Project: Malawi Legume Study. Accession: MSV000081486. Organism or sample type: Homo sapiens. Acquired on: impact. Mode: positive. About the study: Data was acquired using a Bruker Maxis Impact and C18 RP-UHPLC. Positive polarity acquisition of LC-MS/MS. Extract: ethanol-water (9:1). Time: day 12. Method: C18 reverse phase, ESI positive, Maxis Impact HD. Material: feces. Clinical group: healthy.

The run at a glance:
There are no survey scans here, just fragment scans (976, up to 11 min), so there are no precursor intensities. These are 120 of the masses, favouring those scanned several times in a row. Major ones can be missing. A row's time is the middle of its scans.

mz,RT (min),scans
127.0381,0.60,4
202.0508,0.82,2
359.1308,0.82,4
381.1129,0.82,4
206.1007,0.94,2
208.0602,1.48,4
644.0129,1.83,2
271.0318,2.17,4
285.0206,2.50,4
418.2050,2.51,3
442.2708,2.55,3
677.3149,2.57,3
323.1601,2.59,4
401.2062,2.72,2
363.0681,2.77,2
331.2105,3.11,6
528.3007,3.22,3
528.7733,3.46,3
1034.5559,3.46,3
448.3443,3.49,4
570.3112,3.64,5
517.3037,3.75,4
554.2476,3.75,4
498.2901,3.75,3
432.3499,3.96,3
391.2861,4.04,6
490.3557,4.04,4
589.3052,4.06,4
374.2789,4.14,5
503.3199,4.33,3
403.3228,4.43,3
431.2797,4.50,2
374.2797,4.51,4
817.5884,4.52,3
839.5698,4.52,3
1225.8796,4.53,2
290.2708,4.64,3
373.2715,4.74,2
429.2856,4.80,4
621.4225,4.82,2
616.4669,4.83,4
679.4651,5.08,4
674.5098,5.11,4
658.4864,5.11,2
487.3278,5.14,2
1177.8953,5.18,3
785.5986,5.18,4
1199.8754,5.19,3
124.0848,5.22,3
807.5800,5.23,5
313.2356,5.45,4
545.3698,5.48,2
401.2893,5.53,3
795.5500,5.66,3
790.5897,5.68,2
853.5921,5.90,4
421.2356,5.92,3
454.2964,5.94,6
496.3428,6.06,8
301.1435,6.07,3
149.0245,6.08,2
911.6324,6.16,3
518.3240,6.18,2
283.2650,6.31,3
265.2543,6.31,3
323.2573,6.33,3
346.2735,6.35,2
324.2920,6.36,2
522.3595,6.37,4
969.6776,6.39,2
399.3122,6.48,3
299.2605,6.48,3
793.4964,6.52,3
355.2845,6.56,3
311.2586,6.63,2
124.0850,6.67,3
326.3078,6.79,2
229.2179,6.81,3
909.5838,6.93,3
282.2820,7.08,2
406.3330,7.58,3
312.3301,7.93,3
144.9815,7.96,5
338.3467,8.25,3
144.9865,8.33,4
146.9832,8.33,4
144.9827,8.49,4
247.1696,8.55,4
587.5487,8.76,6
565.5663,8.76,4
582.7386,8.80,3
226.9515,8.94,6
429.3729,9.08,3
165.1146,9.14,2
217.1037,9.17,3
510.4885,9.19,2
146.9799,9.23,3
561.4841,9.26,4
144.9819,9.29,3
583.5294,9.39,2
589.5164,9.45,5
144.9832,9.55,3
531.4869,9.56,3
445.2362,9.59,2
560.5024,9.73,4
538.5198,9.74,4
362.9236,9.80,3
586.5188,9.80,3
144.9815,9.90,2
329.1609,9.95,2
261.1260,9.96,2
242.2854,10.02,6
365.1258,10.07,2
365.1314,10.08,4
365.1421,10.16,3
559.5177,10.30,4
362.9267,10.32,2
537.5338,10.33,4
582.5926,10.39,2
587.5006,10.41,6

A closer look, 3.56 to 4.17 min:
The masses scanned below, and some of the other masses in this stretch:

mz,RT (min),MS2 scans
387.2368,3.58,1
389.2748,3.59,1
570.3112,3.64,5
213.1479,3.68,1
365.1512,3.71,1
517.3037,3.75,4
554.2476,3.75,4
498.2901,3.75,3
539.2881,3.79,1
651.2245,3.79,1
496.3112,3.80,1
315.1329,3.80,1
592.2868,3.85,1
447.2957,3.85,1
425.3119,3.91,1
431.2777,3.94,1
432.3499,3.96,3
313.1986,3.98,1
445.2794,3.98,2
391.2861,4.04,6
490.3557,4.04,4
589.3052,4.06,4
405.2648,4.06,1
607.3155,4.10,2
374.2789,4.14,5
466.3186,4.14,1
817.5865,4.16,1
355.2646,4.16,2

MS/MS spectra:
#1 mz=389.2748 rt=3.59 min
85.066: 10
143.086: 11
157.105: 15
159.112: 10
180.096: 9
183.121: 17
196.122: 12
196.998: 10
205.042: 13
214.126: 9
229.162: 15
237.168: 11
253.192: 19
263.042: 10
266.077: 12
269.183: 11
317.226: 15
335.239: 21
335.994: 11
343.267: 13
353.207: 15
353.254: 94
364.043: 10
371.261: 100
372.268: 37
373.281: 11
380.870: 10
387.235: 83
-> Precursor loses 2 H2O to 353.254. Small ions: 143.086 C11H11+, 85.066 C5H9O+.

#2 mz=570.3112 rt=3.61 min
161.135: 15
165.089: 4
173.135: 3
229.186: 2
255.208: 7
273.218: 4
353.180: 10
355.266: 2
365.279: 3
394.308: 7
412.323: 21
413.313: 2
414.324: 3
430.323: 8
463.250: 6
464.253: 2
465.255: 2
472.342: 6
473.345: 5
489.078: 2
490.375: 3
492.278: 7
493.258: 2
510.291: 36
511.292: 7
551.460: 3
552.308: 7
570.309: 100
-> C29H48NO8S+; most likely C29H47NO8S as [M+H]+. No structure assigned. Estimated probability 0.85. Likely class: Steroids and steroid derivatives.
Annotated peaks:
161.135 = C9H21S+
173.135 = C10H21S+
353.180 = C19H29O4S+
414.324 = C23H44NO5+
463.250 = C26H39O5S+
472.342 = C29H46NO4+
492.278 = C27H42NO5S+
510.291 = C27H44NO6S+
570.309 = C29H48NO8S+ (precursor)

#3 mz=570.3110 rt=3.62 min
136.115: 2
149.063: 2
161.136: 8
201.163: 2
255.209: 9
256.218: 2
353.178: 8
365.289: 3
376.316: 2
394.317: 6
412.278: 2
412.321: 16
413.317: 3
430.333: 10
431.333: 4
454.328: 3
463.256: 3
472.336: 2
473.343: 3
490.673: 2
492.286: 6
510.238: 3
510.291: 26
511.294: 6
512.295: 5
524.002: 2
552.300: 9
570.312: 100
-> C29H48NO8S+; most likely C29H47NO8S as [M+H]+. No structure assigned. Estimated probability 0.85. Likely class: Steroids and steroid derivatives.
Annotated peaks:
149.063 = C6H13O2S+
161.136 = C9H21S+
201.163 = C15H21+
255.209 = C19H27+
353.178 = C19H29O4S+
510.291 = C27H44NO6S+
552.300 = C29H46NO7S+
570.312 = C29H48NO8S+ (precursor)

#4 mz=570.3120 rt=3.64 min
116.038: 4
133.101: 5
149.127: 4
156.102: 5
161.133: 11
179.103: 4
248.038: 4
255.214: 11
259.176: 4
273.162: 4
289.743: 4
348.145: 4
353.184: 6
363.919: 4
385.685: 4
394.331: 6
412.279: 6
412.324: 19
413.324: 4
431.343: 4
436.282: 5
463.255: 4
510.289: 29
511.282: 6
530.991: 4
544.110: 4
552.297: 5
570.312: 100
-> C29H48NO8S+; most likely C29H47NO8S as [M+H]+. No structure assigned. Estimated probability 0.83. Likely class: Steroids and steroid derivatives. A better scan would help confirm this.
Annotated peaks:
133.101 = C10H13+
156.102 = C8H14NO2+
161.133 = C12H17+
248.038 = C12H10NO3S+
255.214 = C16H31S+
394.331 = C24H44NO3+
510.289 = C27H44NO6S+
552.297 = C29H46NO7S+
570.312 = C29H48NO8S+ (precursor)

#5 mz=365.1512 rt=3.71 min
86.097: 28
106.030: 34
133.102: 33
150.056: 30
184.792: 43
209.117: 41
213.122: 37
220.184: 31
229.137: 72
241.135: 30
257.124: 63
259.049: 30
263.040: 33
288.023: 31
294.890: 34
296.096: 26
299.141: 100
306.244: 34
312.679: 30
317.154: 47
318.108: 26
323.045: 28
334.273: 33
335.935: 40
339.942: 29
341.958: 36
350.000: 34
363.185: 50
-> Small ions: 133.102 C10H13+, 86.097 C5H12N+. Possible markers: 86.097 (leucine or isoleucine immonium).

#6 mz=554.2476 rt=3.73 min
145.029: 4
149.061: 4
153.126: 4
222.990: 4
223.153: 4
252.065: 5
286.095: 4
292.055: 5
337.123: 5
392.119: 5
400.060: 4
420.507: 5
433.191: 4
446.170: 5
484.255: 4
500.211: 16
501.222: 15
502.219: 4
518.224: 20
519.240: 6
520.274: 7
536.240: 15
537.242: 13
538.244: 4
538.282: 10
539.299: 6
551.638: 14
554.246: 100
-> Precursor loses H2O to 536.240, 2 H2O to 518.224. Ranked ion formulas (unconfirmed): C27H37N3NaO8+, score 0.23; C30H34F2N3O5+, score 0.17; C27H35F3N3O6+, score 0.11.

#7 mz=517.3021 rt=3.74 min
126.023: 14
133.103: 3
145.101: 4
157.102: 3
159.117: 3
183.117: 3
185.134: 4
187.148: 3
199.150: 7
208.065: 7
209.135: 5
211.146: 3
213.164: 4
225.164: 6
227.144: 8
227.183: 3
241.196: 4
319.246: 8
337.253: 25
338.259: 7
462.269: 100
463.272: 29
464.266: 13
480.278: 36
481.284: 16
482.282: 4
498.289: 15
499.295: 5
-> Ranked ion formulas (unconfirmed): C25H46N2O7P+, score 0.17.

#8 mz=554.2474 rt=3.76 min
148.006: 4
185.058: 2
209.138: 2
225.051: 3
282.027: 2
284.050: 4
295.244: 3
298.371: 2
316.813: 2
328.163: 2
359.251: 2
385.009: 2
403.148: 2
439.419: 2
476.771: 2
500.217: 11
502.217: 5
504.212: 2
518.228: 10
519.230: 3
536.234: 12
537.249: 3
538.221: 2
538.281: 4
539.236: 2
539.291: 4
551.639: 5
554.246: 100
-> Precursor loses H2O to 536.234, 2 H2O to 518.228, 3 H2O to 500.217. Ranked ion formulas (unconfirmed): C27H35F3N3O6+, score 0.10.

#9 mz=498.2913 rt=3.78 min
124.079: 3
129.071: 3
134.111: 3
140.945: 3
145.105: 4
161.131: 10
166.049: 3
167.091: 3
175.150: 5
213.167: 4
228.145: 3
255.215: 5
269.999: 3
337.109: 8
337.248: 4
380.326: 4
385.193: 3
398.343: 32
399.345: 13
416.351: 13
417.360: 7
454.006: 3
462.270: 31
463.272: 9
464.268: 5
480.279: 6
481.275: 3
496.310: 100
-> Best ion formula, uncertain: C26H44NO6S+. A better scan would help confirm this. Some main peaks are unassigned, so the spectrum may be mixed.

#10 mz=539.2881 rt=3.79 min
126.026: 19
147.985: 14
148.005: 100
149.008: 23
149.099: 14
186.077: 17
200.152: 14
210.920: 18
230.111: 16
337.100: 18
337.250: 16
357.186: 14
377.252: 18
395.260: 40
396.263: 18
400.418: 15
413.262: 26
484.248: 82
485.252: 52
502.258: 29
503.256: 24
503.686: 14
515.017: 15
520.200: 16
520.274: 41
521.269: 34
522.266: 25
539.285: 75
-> Best ion formula, uncertain: C29H44N2NaO4S+. This ion alone may not settle the call. Estimated probability 0.53.
Annotated peaks:
148.005 = C2H7NNaO3S+
149.099 = C7H17OS+
186.077 = C8H12NO4+
337.100 = C17H18N2NaO2S+
377.252 = C23H37O2S+
522.266 = C29H41NNaO4S+

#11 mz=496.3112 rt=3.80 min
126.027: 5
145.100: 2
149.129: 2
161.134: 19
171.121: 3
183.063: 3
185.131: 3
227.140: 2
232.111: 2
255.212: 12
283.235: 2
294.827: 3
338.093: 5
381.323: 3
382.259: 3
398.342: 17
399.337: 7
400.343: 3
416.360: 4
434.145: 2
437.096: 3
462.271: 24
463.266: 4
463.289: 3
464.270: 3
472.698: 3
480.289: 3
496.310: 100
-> Best ion formula, uncertain: C27H46NO5S+. A better scan would help confirm this.

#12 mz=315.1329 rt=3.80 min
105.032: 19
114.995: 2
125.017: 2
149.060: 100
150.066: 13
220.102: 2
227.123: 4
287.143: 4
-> C17H19N2O4+; most likely C17H18N2O4 as [M+H]+. No structure assigned. A better scan would help confirm this. Estimated probability 0.77.
Annotated peaks:
149.060 = C9H9O2+
Ranked candidates:
C=CC1=C(C)C(=O)NC1=Cc1[nH]c(C=O)c(CCC(=O)O)c1C as [M+H]+ (29%)
C=CC1=C(C)C(=Cc2[nH]c(C=O)c(CCC(=O)O)c2C)NC1=O as [M+H]+ (10%)
CCC1=C(C)C(=O)NC1=Cc1[nH]c(C(=O)O)c(CCC(=O)O)c1C as [M+H-H2O]+ (4%)
something else (57%)

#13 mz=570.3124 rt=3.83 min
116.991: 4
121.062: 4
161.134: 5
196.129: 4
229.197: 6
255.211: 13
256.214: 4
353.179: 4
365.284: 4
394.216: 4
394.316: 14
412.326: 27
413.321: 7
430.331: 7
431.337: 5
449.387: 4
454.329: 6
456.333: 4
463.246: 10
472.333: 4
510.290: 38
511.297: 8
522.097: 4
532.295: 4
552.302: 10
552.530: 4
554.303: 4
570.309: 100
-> Best ion formula, uncertain: C29H48NO8S+. A better scan would help confirm this. Estimated probability 0.76.
Annotated peaks:
255.211 = C19H27+
353.179 = C19H29O4S+
430.331 = C27H44NO3+
456.333 = C25H46NO6+
510.290 = C27H44NO6S+
532.295 = C26H46NO8S+
552.302 = C29H46NO7S+
570.309 = C29H48NO8S+ (precursor)

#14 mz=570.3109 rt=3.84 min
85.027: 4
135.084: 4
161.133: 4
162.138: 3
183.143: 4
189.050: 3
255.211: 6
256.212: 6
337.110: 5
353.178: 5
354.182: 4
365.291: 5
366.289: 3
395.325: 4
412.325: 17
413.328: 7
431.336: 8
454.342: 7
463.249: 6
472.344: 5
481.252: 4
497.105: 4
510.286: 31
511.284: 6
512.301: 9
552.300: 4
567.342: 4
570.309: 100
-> Best ion formula, uncertain: C29H48NO8S+. A better scan would help confirm this. Estimated probability 0.78.
Annotated peaks:
85.027 = C4H5O2+
135.084 = C6H15OS+
161.133 = C12H17+
255.211 = C19H27+
337.110 = C17H21O5S+
353.178 = C19H29O4S+
365.291 = C19H41O6+
463.249 = C26H39O5S+
472.344 = C29H46NO4+
510.286 = C27H44NO6S+
512.301 = C27H46NO6S+
552.300 = C29H46NO7S+
570.309 = C29H48NO8S+ (precursor)

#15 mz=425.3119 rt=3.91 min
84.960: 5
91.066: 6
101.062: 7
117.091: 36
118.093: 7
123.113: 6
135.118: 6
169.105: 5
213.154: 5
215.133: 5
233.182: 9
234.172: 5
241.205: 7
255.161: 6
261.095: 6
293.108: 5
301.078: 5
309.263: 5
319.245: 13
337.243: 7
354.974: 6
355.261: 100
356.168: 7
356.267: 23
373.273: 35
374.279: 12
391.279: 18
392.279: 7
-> Best ion formula, uncertain: C21H45O8+. A better scan would help confirm this. Some main peaks are unassigned, so the spectrum may be mixed.

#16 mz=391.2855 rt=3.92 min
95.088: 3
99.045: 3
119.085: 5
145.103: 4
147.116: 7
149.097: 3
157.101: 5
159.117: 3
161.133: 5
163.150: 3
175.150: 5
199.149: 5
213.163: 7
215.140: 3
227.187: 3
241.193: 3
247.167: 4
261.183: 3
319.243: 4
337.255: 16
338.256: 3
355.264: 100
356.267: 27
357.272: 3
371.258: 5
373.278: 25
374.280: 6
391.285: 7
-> Likely cholic acid, CC(CCC(=O)O)C1CCC2C3C(O)CC4CC(O)CCC4(C)C3CC(O)C12C or a close isomer (C24H40O5, [M+H-H2O]+). Estimated probability 0.74. Likely class: Steroids and steroid derivatives.
Annotated peaks:
119.085 = C9H11+
147.116 = C11H15+
157.101 = C12H13+
161.133 = C12H17+
199.149 = C15H19+
213.163 = C16H21+
319.243 = C24H31+
337.255 = C24H33O+
355.264 = C24H35O2+
391.285 = C24H39O4+ (precursor)
Ranked candidates:
cholic acid, CC(CCC(=O)O)C1CCC2C3C(O)CC4CC(O)CCC4(C)C3CC(O)C12C as [M+H-H2O]+ (35%)
CC(CCC(=O)O)C1CCC2C3CCC4CC(O)CCC4(C)C34OC4CC12C as [M+H]+ (4%)
3beta-Hydroxy-11-oxo-5beta-cholan-24-oic Acid, CC(CCC(=O)O)C1CCC2C3CCC4CC(O)CCC4(C)C3C(=O)CC12C as [M+H]+ (4%)
CC(CCC(=O)O)C1CCC2C3C(O)CC4CC(O)CCC4(C)C3C(O)CC12C as [M+H-H2O]+ (4%)
3alpha,12alpha,15alpha-Trihydroxy-5beta-cholan-24-oic Acid, CC(CCC(=O)O)C1CC(O)C2C3CCC4CC(O)CCC4(C)C3CC(O)C12C as [M+H-H2O]+ (4%)
something else (49%)

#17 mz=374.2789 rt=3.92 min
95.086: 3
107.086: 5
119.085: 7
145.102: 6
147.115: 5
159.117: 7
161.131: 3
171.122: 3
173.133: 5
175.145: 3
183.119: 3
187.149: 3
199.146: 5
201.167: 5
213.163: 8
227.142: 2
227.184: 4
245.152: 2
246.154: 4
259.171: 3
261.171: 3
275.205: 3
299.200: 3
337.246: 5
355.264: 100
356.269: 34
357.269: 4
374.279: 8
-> Small ions: 159.117 C12H15+, 145.102 C11H13+, 107.086 C8H11+. Ranked ion formulas (unconfirmed): C22H36N3O2+, score 0.48.

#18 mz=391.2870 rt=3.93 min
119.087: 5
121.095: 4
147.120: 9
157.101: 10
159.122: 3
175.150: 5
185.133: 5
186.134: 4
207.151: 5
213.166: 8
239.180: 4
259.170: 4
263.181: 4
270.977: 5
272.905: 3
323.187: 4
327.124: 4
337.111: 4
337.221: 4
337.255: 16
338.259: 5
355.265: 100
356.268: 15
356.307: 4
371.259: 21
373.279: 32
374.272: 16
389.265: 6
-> C24H39O4+; most likely C24H38O4 as [M+H]+. No structure assigned. Estimated probability 0.80. Likely class: Steroids and steroid derivatives.
Annotated peaks:
157.101 = C12H13+
185.133 = C14H17+
337.255 = C24H33O+
355.265 = C24H35O2+

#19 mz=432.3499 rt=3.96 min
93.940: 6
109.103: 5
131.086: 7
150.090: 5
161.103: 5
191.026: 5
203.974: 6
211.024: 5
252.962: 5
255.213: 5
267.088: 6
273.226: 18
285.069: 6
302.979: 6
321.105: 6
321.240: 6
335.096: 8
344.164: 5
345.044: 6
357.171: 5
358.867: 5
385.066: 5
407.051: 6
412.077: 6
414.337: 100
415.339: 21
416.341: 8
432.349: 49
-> Best ion formula, uncertain: C27H46NO3+. Estimated probability 0.67.
Annotated peaks:
131.086 = C10H11+
150.090 = C9H12NO+
255.213 = C19H27+
321.240 = C20H33O3+
414.337 = C27H44NO2+
432.349 = C27H46NO3+ (precursor)

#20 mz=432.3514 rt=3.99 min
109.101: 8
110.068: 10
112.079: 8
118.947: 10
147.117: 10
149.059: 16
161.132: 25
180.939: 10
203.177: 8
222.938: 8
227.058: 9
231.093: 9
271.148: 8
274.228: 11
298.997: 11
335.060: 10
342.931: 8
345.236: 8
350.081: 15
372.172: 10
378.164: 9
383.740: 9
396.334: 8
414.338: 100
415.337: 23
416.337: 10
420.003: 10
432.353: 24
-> Composition C27H46NO3+; not identified further. A better scan would help confirm this. Estimated probability 0.93.
Annotated peaks:
109.101 = C8H13+
147.117 = C11H15+
149.059 = C9H9O2+
161.132 = C12H17+
414.338 = C27H44NO2+

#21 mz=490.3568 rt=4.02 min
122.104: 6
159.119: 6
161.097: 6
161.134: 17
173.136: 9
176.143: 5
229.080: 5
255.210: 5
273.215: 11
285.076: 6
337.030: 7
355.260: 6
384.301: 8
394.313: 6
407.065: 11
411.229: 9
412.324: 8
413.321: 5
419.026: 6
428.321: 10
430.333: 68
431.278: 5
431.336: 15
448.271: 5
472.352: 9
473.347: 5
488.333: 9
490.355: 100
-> Best ion formula, uncertain: C29H48NO5+. A better scan would help confirm this. Estimated probability 0.89.
Annotated peaks:
161.097 = C11H13O+
161.134 = C12H17+
176.143 = C12H18N+
255.210 = C19H27+
355.260 = C24H35O2+
394.313 = C27H40NO+
412.324 = C27H42NO2+
430.333 = C27H44NO3+
431.278 = C26H39O5+
490.355 = C29H48NO5+ (precursor)

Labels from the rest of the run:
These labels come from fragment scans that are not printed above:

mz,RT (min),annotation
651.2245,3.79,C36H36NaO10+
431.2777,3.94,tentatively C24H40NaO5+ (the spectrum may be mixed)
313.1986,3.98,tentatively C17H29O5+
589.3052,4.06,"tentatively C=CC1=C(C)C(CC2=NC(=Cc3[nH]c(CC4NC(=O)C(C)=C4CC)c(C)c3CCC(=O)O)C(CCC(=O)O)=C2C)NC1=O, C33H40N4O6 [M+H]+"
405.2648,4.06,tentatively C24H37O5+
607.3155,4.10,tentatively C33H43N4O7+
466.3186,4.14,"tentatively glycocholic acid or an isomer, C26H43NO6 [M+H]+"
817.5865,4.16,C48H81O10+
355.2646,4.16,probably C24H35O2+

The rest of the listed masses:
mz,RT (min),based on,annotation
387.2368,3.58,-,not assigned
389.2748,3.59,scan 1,not assigned
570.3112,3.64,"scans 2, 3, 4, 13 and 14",probably C29H47NO8S [M+H]+
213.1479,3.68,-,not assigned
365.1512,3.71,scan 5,not assigned
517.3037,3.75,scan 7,not assigned
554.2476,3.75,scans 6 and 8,not assigned
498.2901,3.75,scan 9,tentatively C26H44NO6S+ (the spectrum may be mixed)
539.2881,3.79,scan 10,tentatively C29H44N2NaO4S+
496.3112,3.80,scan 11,tentatively C27H46NO5S+
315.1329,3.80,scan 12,probably C17H18N2O4 [M+H]+
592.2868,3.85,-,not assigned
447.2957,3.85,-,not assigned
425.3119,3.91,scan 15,tentatively C21H45O8+ (the spectrum may be mixed)
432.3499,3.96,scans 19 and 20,tentatively C27H46NO3+
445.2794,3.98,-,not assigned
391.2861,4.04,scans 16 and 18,"likely cholic acid or an isomer, C24H40O5 [M+H-H2O]+"
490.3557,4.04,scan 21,tentatively C29H48NO5+
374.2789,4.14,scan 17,not assigned